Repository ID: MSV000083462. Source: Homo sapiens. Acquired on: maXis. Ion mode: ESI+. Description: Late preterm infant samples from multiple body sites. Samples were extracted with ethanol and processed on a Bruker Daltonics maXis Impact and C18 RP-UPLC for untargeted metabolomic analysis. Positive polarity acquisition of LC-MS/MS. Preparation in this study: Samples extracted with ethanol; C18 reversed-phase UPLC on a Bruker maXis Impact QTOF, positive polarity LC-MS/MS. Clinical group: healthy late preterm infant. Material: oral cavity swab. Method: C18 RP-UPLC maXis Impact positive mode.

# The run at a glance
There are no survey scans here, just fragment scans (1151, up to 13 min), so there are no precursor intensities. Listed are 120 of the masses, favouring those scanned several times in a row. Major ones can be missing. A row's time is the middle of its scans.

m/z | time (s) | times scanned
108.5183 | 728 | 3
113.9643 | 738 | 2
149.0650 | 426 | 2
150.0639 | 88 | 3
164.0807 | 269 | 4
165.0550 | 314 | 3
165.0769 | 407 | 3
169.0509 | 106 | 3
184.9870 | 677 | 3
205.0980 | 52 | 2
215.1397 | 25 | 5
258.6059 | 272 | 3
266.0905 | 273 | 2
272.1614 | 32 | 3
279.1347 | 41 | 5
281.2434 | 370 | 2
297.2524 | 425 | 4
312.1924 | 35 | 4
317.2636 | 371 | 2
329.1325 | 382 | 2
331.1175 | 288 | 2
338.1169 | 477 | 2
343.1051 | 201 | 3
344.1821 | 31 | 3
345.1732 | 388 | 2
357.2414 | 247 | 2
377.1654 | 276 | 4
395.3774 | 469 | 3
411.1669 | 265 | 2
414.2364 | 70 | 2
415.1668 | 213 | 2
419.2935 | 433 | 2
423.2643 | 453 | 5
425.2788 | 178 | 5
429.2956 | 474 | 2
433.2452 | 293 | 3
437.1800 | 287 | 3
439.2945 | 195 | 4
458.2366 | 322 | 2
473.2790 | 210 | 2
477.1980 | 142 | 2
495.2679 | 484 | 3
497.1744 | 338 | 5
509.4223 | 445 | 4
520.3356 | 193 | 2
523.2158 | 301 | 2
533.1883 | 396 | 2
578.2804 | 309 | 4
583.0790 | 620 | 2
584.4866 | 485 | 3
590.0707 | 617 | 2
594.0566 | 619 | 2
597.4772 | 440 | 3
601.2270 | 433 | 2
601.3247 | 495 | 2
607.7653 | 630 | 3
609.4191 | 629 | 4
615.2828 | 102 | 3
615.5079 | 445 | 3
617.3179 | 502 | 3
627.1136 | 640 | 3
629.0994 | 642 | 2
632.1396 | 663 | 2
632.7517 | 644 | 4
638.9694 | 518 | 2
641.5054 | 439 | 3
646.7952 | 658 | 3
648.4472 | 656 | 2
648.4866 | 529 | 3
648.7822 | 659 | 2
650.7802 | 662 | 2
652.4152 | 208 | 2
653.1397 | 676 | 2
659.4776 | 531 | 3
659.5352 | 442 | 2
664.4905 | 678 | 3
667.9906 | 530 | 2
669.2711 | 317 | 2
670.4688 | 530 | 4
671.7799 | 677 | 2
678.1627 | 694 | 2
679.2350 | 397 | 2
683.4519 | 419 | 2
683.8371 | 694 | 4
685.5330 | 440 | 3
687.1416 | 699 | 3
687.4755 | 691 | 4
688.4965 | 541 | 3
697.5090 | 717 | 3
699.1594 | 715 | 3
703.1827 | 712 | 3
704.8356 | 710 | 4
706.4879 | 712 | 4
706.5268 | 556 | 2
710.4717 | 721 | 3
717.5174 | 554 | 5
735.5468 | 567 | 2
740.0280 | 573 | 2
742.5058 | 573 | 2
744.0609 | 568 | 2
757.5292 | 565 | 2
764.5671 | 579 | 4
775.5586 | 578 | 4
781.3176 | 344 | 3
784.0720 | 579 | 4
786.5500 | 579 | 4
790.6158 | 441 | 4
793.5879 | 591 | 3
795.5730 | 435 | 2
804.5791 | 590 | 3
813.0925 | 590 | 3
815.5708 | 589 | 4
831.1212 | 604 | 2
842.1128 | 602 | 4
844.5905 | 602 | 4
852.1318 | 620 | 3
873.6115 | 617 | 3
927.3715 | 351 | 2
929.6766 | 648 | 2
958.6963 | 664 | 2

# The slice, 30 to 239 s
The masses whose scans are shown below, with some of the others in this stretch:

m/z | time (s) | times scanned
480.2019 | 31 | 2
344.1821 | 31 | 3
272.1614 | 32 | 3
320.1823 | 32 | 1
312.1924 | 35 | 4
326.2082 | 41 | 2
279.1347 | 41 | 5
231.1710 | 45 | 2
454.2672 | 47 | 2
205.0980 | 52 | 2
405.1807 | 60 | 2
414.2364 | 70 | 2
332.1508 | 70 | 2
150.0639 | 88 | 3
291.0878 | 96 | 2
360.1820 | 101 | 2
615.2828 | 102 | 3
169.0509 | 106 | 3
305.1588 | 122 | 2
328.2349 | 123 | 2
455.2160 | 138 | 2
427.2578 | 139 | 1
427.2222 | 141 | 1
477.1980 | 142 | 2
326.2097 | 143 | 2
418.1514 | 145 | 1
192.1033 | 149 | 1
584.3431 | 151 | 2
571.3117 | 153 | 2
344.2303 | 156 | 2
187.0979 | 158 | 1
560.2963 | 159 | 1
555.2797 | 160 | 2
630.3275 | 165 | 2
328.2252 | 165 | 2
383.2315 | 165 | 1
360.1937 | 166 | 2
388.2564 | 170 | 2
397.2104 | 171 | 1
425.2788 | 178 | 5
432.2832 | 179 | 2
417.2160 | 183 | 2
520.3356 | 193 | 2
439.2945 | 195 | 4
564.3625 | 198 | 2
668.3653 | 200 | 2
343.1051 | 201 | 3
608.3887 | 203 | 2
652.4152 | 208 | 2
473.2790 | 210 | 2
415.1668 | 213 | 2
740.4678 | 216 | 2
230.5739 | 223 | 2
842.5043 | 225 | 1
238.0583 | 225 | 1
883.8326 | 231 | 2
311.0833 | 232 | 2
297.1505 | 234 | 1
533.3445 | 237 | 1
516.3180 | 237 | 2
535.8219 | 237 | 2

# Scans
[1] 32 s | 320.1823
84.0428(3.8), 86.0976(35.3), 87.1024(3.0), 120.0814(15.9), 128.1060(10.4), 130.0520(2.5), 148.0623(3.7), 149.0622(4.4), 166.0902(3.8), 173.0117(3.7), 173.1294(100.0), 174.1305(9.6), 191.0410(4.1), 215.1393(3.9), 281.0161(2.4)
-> Ion C13H26N3O6+, likely [M+H]+ of C13H25N3O6; structure open. (p = 0.98).
Annotated peaks:
  86.0976 = C5H12N+
  120.0814 = C8H10N+
  173.1294 = C8H17N2O2+
Candidates for C13H25N3O6 [M+H]+, with the chance of each:
  Ser-Ile-Thr, CCC(C)C(NC(=O)C(N)CO)C(=O)NC(C(=O)O)C(C)O 0.26
  Ser-Leu-Thr, CC(C)CC(NC(=O)C(N)CO)C(=O)NC(C(=O)O)C(C)O 0.11
  none of these 0.63

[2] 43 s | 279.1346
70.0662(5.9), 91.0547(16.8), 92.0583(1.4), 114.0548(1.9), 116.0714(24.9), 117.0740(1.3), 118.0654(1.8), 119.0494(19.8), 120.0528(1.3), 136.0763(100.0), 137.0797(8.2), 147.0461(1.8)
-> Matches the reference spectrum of tyrosyl-proline. Formula C14H18N2O4, ion [M+H]+, structure NC(Cc1ccc(O)cc1)C(=O)N1CCCC1C(=O)O.
Annotated peaks:
  70.0662 = C4H8N+ pyrrolinium (proline/pyrrolidine immonium)
  91.0547 = C7H7+ benzyl/tropylium
  114.0548 = C5H8NO2+ (*N1CCCC1C(=O)O)
  116.0714 = C5H10NO2+ (*N1CCCC1C(=O)O)
  118.0654 = C8H8N+
  119.0494 = C8H7O+
  136.0763 = C8H10NO+ tyrosine immonium

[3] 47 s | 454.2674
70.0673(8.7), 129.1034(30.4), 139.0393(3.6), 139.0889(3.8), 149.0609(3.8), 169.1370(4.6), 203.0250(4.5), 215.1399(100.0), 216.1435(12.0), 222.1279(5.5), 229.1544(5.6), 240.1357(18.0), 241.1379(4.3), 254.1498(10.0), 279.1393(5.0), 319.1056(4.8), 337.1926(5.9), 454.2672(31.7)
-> Ion C21H36N5O6+, likely [M+H]+ of C21H35N5O6; structure open. (p = 0.97).
Annotated peaks:
  129.1034 = C6H13N2O+
  215.1399 = C10H19N2O3+
  222.1279 = C16H16N+
  240.1357 = C11H18N3O3+
  254.1498 = C12H20N3O3+
  454.2672 = C21H36N5O6+ precursor
Candidates for C21H35N5O6 [M+H]+, with the chance of each:
  CC(C)C(NC(=O)C1CCCN1C(=O)C(CCCCN)NC(=O)C1CCC(=O)N1)C(=O)O (in silico) 0.22
  none of these 0.78

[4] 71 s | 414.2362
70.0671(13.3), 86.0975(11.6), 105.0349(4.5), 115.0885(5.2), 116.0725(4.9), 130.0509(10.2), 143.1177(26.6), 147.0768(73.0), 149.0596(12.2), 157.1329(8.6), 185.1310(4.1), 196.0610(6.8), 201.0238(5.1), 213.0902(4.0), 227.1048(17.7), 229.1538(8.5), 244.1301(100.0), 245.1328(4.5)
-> Ion C18H32N5O6+, likely [M+H]+ of C18H31N5O6; structure open. (p = 0.96). Class: Polypeptides.
Annotated peaks:
  86.0975 = C5H12N+
  105.0349 = C7H5O+
  116.0725 = C5H10NO2+
  130.0509 = C5H8NO3+
  147.0768 = C5H11N2O3+
  149.0596 = C9H9O2+
  196.0610 = C9H10NO4+
  227.1048 = C10H15N2O4+
  244.1301 = C10H18N3O4+
Candidates for C18H31N5O6 [M+H]+, with the chance of each:
  CC(C)CC(NC(=O)CN)C(=O)N1CCCC1C(=O)NC(CCC(N)=O)C(=O)O (in silico) 0.06
  CCC(C)C(NC(=O)CN)C(=O)N1CCCC1C(=O)NC(CCC(N)=O)C(=O)O (in silico) 0.05
  none of these 0.89

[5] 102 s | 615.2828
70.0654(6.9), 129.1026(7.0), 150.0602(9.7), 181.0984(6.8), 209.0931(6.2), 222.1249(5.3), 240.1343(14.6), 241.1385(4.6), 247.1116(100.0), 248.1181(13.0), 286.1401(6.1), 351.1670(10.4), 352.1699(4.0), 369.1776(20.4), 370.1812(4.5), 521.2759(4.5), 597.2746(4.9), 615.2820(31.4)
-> Ion C26H43N6O9S+, likely [M+H]+ of C26H42N6O9S; structure open. (p = 0.91).
Annotated peaks:
  70.0654 = C4H8N+
  129.1026 = C6H13N2O+
  150.0602 = C5H12NO2S+
  181.0984 = C9H13N2O2+
  209.0931 = C10H13N2O3+
  222.1249 = C11H16N3O2+
  597.2746 = C26H41N6O8S+
  615.2820 = C26H43N6O9S+ precursor
Candidates for C26H42N6O9S [M+H]+, with the chance of each:
  CSCCC(NC(=O)C1CCCN1C(=O)C(CCC(=O)O)NC(=O)C(CCCCN)NC(=O)C1CCC(=O)N1)C(=O)O (in silico) 0.23
  none of these 0.77

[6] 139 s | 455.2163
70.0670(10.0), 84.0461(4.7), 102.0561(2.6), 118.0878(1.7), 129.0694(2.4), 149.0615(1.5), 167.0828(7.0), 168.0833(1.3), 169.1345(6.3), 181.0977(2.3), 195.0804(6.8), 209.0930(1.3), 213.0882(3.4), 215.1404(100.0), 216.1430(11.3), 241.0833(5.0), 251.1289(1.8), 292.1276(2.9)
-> The ion is C20H31N4O8+. (p = 0.99). Class: Polypeptides.
Annotated peaks:
  84.0461 = C4H6NO+
  167.0828 = C8H11N2O2+
  169.1345 = C9H17N2O+
  215.1404 = C10H19N2O3+
  241.0833 = C10H13N2O5+

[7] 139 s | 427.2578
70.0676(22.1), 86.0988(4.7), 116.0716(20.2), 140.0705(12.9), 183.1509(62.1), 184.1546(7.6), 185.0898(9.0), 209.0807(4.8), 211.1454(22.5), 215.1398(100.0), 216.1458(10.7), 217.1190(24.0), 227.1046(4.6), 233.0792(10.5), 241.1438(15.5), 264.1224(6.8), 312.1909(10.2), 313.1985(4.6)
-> Ion C20H35N4O6+, likely [M+H]+ of C20H34N4O6; structure open. (p = 0.95).
Annotated peaks:
  116.0716 = C5H10NO2+
  140.0705 = C7H10NO2+
  183.1509 = C10H19N2O+
  211.1454 = C11H19N2O2+
  215.1398 = C10H19N2O3+
  217.1190 = C9H17N2O4+
  227.1046 = C10H15N2O4+
  233.0792 = C8H13N2O6+
  241.1438 = C13H21O4+

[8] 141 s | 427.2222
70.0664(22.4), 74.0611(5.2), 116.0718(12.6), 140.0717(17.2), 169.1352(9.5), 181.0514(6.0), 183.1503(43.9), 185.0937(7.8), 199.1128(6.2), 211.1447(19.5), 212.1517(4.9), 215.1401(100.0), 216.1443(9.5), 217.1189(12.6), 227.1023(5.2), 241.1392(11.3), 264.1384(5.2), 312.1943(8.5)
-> Ion C19H31N4O7+, likely [M+H]+ of C19H30N4O7; structure open. (p = 0.94).
Annotated peaks:
  70.0664 = C4H8N+
  74.0611 = C3H8NO+
  116.0718 = C5H10NO2+
  140.0717 = C7H10NO2+
  169.1352 = C9H17N2O+
  183.1503 = C10H19N2O+
  185.0937 = C8H13N2O3+
  199.1128 = C14H15O+
  211.1447 = C11H19N2O2+
  215.1401 = C10H19N2O3+
  217.1189 = C9H17N2O4+
  227.1023 = C10H15N2O4+
  241.1392 = C8H21N2O6+
  312.1943 = C15H26N3O4+

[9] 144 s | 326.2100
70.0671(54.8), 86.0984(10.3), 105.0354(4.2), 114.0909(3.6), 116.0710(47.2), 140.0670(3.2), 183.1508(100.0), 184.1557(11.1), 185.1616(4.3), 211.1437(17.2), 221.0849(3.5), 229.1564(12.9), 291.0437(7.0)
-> Ion C16H28N3O4+, likely [M+H]+ of C16H27N3O4; structure open. (p = 0.98).
Annotated peaks:
  116.0710 = C5H10NO2+
  183.1508 = C10H19N2O+
  211.1437 = C11H19N2O2+
  229.1564 = C11H21N2O3+
Candidates for C16H27N3O4 [M+H]+, with the chance of each:
  Pro-Leu-Pro, CC(C)CC(NC(=O)C1CCCN1)C(=O)N1CCCC1C(=O)O 0.21
  Pro-Ile-Pro, CCC(C)C(NC(=O)C1CCCN1)C(=O)N1CCCC1C(=O)O 0.18
  none of these 0.61

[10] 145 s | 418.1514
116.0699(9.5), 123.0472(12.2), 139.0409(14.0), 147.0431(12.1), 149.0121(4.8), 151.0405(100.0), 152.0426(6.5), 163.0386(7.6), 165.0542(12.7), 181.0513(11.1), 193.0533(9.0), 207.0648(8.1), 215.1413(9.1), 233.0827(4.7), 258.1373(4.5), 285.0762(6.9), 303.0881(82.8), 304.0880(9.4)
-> The ion is C21H24NO8+. (p = 0.99).
Annotated peaks:
  139.0409 = C7H7O3+
  151.0405 = C8H7O3+
  163.0386 = C9H7O3+
  181.0513 = C9H9O4+
  207.0648 = C11H11O4+
  233.0827 = C13H13O4+
  285.0762 = C16H13O5+
  303.0881 = C16H15O6+

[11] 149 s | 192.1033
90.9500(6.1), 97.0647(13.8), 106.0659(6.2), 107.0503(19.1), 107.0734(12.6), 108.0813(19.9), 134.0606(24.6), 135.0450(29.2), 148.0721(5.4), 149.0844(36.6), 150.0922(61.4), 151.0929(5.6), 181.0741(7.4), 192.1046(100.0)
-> The ion is C11H14NO2+. (p = 1.00).
Annotated peaks:
  97.0647 = C6H9O+
  106.0659 = C7H8N+
  107.0503 = C7H7O+
  107.0734 = C7H9N+•
  108.0813 = C7H10N+
  134.0606 = C8H8NO+
  135.0450 = C8H7O2+
  149.0844 = C9H11NO+•
  150.0922 = C9H12NO+
  192.1046 = C11H14NO2+ precursor

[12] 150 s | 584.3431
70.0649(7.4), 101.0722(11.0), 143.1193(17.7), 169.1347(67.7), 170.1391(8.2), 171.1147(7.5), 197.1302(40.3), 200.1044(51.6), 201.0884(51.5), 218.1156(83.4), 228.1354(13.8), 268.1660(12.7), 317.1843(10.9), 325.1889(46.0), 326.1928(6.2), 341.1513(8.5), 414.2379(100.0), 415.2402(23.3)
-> Ion C26H46N7O8+, likely [M+H]+ of C26H45N7O8; structure open. (p = 0.98).
Annotated peaks:
  70.0649 = C4H8N+
  101.0722 = C4H9N2O+
  143.1193 = C7H15N2O+
  169.1347 = C9H17N2O+
  171.1147 = C8H15N2O2+
  197.1302 = C10H17N2O2+
  200.1044 = C8H14N3O3+
  228.1354 = C10H18N3O3+
  268.1660 = C13H22N3O3+
  317.1843 = C13H25N4O5+

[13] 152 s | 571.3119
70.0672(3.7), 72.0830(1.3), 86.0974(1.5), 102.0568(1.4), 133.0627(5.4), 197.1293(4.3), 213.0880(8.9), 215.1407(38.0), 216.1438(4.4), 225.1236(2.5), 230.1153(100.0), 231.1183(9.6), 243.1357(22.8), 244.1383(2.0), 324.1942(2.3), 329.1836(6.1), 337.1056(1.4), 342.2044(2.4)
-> Ion C25H43N6O9+, likely [M+H]+ of C25H42N6O9; structure open. (p = 0.99). Class: Polypeptides.
Annotated peaks:
  133.0627 = C4H9N2O3+
  197.1293 = C10H17N2O2+
  215.1407 = C10H19N2O3+
  230.1153 = C9H16N3O4+
Candidates for C25H42N6O9 [M+H]+, with the chance of each:
  CCC(C)C(NC(=O)C(N)CCC(=O)O)C(=O)NC(C(=O)N1CCCC1C(=O)NC(CC(N)=O)C(=O)O)C(C)C 0.49
  none of these 0.51

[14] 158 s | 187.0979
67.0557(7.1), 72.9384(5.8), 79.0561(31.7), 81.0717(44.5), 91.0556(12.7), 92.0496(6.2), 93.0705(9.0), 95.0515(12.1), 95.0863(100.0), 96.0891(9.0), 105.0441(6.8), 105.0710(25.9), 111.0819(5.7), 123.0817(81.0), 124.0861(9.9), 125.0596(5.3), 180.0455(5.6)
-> Ion C9H15O4+, likely [M+H]+ of C9H14O4; structure open. (p = 0.99).
Annotated peaks:
  67.0557 = C5H7+
  91.0556 = C7H7+
  93.0705 = C7H9+
  95.0863 = C7H11+
  105.0710 = C8H9+
  111.0819 = C7H11O+
  123.0817 = C8H11O+
  125.0596 = C7H9O2+

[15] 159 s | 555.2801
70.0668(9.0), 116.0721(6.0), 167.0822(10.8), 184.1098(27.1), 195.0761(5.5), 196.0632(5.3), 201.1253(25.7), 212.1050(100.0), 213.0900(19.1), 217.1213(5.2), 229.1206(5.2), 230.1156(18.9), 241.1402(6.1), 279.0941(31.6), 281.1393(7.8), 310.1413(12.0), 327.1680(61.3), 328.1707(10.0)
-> Ion C24H39N6O9+, likely [M+H]+ of C24H38N6O9; structure open. (p = 0.95).
Annotated peaks:
  116.0721 = C5H10NO2+
  167.0822 = C8H11N2O2+
  184.1098 = C8H14N3O2+
  196.0632 = C10H6N5+
  201.1253 = C9H17N2O3+
  212.1050 = C9H14N3O3+
  213.0900 = C10H9N6+
  217.1213 = C10H13N6+
  230.1156 = C9H16N3O4+
  310.1413 = C14H20N3O5+
Candidates for C24H38N6O9 [M+H]+, with the chance of each:
  CCC(C)C(NC(=O)C(N)CC(=O)O)C(=O)N1CCCC1C(=O)NC(CC(N)=O)C(=O)N1CCCC1C(=O)O (in silico) 0.07
  CC(C)CC(NC(=O)C(N)CC(=O)O)C(=O)N1CCCC1C(=O)NC(CC(N)=O)C(=O)N1CCCC1C(=O)O (in silico) 0.03
  none of these 0.90

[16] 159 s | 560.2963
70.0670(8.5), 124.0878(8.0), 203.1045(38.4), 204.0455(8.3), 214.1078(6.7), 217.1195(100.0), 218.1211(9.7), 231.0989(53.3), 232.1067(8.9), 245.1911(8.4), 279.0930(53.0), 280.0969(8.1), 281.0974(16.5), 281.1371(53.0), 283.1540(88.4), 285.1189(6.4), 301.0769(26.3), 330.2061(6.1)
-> Ion C24H42N5O10+, likely [M+H]+ of C24H41N5O10; structure open. (p = 0.95).
Annotated peaks:
  124.0878 = C6H10N3+
  203.1045 = C8H15N2O4+
  214.1078 = C10H16NO4+
  217.1195 = C9H17N2O4+
  231.0989 = C9H15N2O5+
  245.1911 = C17H25O+
  281.1371 = C10H21N2O7+
Candidates for C24H41N5O10 [M+H]+, with the chance of each:
  CCC(C)C(NC(=O)C(CCC(=O)O)NC(=O)C(N)C(C)O)C(=O)N1CCCC1C(=O)NC(C(=O)O)C(C)O (in silico) 0.10
  none of these 0.90

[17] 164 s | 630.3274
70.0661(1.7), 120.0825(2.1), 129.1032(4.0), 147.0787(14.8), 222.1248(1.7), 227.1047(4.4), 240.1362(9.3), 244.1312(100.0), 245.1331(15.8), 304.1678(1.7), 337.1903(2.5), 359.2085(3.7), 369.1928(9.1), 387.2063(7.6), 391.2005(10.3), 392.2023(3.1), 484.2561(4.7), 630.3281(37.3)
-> Ion C30H44N7O8+, likely [M+H]+ of C30H43N7O8; structure open. (p = 0.99).
Annotated peaks:
  240.1362 = C11H18N3O3+
  391.2005 = C19H27N4O5+
  630.3281 = C30H44N7O8+ precursor
Candidates for C30H43N7O8 [M+H]+, with the chance of each:
  NCCCCC(NC(=O)C1CCC(=O)N1)C(=O)NC(Cc1ccccc1)C(=O)N1CCCC1C(=O)NC(CCC(N)=O)C(=O)O (in silico) 0.23
  none of these 0.77

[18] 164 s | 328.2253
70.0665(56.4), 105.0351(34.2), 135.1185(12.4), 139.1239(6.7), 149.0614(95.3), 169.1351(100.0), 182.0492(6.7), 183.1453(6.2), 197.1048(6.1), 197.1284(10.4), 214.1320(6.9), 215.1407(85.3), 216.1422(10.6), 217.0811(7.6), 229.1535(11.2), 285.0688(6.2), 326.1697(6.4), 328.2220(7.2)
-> Ion C16H30N3O4+, likely [M+H]+ of C16H29N3O4; structure open. (p = 0.98).
Annotated peaks:
  70.0665 = C4H8N+
  105.0351 = C7H5O+
  135.1185 = C10H15+
  139.1239 = C8H15N2+
  149.0614 = C9H9O2+
  169.1351 = C9H17N2O+
  197.1284 = C10H17N2O2+
  215.1407 = C10H19N2O3+
  328.2220 = C16H30N3O4+ precursor

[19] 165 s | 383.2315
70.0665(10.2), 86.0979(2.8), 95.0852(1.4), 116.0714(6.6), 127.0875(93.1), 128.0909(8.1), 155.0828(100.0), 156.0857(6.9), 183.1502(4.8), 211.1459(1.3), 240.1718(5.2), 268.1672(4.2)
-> Ion C18H31N4O5+, likely [M+H]+ of C18H30N4O5; structure open. (p = 1.00).
Annotated peaks:
  70.0665 = C4H8N+
  116.0714 = C5H10NO2+
  127.0875 = C6H11N2O+
  155.0828 = C7H11N2O2+
  183.1502 = C10H19N2O+
  240.1718 = C12H22N3O2+
  268.1672 = C13H22N3O3+
Candidates for C18H30N4O5 [M+H]+, with the chance of each:
  CCC(C)C(NC(=O)C1CCCN1C(=O)CN)C(=O)N1CCCC1C(=O)O 0.18
  CC(C)CC(NC(=O)C1CCCN1C(=O)CN)C(=O)N1CCCC1C(=O)O (in silico) 0.08
  none of these 0.74

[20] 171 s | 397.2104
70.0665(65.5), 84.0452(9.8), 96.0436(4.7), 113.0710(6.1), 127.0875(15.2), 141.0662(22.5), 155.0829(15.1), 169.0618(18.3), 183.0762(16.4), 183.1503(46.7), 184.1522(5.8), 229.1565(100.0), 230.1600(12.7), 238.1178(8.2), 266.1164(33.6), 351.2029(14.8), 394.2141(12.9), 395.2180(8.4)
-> Ion C18H29N4O6+, likely [M+H]+ of C18H28N4O6; structure open. (p = 0.92).
Annotated peaks:
  70.0665 = C4H8N+
  84.0452 = C4H6NO+
  113.0710 = C5H9N2O+
  127.0875 = C6H11N2O+
  141.0662 = C6H9N2O2+
  155.0829 = C7H11N2O2+
  169.0618 = C7H9N2O3+
  183.0762 = C8H11N2O3+
  183.1503 = C10H19N2O+
  229.1565 = C11H21N2O3+
  351.2029 = C17H27N4O4+
Candidates for C18H28N4O6 [M+H]+, with the chance of each:
  CCC(C)C(NC(=O)C1CCCN1C(=O)CNC(=O)C1CCC(=O)N1)C(=O)O (in silico) 0.08
  CC(C)CC(NC(=O)C1CCCN1C(=O)CNC(=O)C1CCC(=O)N1)C(=O)O (in silico) 0.04
  none of these 0.88

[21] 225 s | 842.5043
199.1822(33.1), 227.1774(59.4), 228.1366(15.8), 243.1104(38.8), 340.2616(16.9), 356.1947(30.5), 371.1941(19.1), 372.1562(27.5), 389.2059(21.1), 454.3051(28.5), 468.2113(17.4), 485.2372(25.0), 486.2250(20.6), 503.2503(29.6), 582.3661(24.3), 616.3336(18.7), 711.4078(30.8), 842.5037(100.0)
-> No confident formula. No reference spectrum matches.

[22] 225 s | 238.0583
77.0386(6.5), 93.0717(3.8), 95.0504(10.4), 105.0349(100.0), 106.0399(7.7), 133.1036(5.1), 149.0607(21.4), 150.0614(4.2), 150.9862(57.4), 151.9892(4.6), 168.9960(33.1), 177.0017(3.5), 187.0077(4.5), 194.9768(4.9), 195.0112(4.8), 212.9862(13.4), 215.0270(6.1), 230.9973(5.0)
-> By mass alone: 95.0504 C6H7O+, 77.0386 C6H5+. No confident formula. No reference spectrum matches.

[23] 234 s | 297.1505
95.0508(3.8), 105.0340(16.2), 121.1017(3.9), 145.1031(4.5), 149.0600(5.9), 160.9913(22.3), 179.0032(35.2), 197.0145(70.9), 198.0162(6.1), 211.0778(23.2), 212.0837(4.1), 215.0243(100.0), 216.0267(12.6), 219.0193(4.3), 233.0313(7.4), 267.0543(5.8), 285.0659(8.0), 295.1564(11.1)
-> The ion is C19H21O3+. This scan alone may not settle the call. Much of the strong signal is not assigned to this ion.

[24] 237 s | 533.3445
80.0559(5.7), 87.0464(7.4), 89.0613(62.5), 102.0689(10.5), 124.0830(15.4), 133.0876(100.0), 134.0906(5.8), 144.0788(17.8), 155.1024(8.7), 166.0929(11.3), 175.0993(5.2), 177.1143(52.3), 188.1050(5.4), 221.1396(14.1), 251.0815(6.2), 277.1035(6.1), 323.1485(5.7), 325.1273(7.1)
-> Tentative composition C26H49N2O9+. Another ion of the same compound would help confirm this. (p = 0.56).
Annotated peaks:
  89.0613 = C4H9O2+
  133.0876 = C6H13O3+
  177.1143 = C8H17O4+
  221.1396 = C10H21O5+
  251.0815 = C15H11N2O2+
  323.1485 = C12H23N2O8+
  325.1273 = C11H21N2O9+

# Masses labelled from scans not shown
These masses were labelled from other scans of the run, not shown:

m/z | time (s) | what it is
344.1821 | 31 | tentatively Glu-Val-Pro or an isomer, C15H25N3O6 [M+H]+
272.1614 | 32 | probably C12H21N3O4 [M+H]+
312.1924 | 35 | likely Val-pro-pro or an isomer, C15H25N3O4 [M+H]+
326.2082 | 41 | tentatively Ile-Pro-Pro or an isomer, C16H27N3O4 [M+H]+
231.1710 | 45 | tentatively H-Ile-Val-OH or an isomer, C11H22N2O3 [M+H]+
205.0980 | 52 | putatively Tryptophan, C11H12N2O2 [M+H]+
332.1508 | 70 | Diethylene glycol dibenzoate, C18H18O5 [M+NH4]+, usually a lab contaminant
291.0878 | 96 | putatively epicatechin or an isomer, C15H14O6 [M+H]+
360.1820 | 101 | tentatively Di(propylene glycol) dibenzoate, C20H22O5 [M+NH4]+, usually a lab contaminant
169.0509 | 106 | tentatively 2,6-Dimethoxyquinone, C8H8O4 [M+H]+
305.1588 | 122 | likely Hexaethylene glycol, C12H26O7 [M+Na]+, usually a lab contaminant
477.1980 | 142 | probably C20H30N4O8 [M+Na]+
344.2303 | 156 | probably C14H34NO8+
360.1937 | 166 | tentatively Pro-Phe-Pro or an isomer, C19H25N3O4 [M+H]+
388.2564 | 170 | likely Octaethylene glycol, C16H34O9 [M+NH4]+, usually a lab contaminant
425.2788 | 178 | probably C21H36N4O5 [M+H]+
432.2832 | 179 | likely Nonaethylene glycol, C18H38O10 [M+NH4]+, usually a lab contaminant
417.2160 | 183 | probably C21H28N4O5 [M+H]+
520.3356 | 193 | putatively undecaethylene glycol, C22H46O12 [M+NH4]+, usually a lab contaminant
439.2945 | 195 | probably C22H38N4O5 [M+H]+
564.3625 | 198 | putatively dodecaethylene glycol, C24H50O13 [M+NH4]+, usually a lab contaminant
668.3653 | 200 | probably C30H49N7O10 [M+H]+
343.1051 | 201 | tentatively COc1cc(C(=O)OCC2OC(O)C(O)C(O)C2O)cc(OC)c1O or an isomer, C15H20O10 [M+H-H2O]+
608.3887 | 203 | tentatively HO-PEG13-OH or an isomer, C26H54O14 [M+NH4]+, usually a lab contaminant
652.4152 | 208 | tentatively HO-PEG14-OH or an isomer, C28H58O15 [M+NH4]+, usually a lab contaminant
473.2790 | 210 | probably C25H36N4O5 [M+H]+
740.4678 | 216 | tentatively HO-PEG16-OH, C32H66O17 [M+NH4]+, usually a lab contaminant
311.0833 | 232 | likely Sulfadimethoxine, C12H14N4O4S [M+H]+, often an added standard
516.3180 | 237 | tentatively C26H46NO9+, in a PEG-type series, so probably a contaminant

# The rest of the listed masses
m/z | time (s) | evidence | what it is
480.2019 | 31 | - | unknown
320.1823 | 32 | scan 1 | probably C13H25N3O6 [M+H]+
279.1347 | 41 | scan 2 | putatively tyrosyl-proline, C14H18N2O4 [M+H]+
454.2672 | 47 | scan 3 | probably C21H35N5O6 [M+H]+
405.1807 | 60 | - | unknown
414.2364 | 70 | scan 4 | probably C18H31N5O6 [M+H]+
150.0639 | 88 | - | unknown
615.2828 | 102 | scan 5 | probably C26H42N6O9S [M+H]+
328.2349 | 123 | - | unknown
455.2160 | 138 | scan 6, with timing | probably [M+H]+ of the molecule that gives 477.1980 (C20H30N4O8)
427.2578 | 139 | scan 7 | probably C20H34N4O6 [M+H]+
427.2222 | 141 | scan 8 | probably C19H30N4O7 [M+H]+
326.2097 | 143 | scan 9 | probably C16H27N3O4 [M+H]+
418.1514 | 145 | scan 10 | C21H24NO8+
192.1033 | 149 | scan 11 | C11H14NO2+
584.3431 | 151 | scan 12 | probably C26H45N7O8 [M+H]+
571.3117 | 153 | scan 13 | probably C25H42N6O9 [M+H]+
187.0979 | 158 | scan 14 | probably C9H14O4 [M+H]+
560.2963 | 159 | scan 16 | probably C24H41N5O10 [M+H]+
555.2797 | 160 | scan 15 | probably C24H38N6O9 [M+H]+
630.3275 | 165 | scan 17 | probably C30H43N7O8 [M+H]+
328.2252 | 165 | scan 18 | probably C16H29N3O4 [M+H]+
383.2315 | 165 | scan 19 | probably C18H30N4O5 [M+H]+
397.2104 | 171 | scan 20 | probably C18H28N4O6 [M+H]+
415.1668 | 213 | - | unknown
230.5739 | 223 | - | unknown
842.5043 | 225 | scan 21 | unknown
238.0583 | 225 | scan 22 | unknown
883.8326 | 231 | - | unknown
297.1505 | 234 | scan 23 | probably C19H21O3+ (the spectrum may be mixed)
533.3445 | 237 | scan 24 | tentatively C26H49N2O9+
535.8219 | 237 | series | likely a PEG-type polymer or detergent, one of a series 44.026 Da apart in neutral mass

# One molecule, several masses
- At 142 s, 2 masses probably come from one molecule, C20H30N4O8: 477.1980 [M+Na]+ and 455.2160 [M+H]+.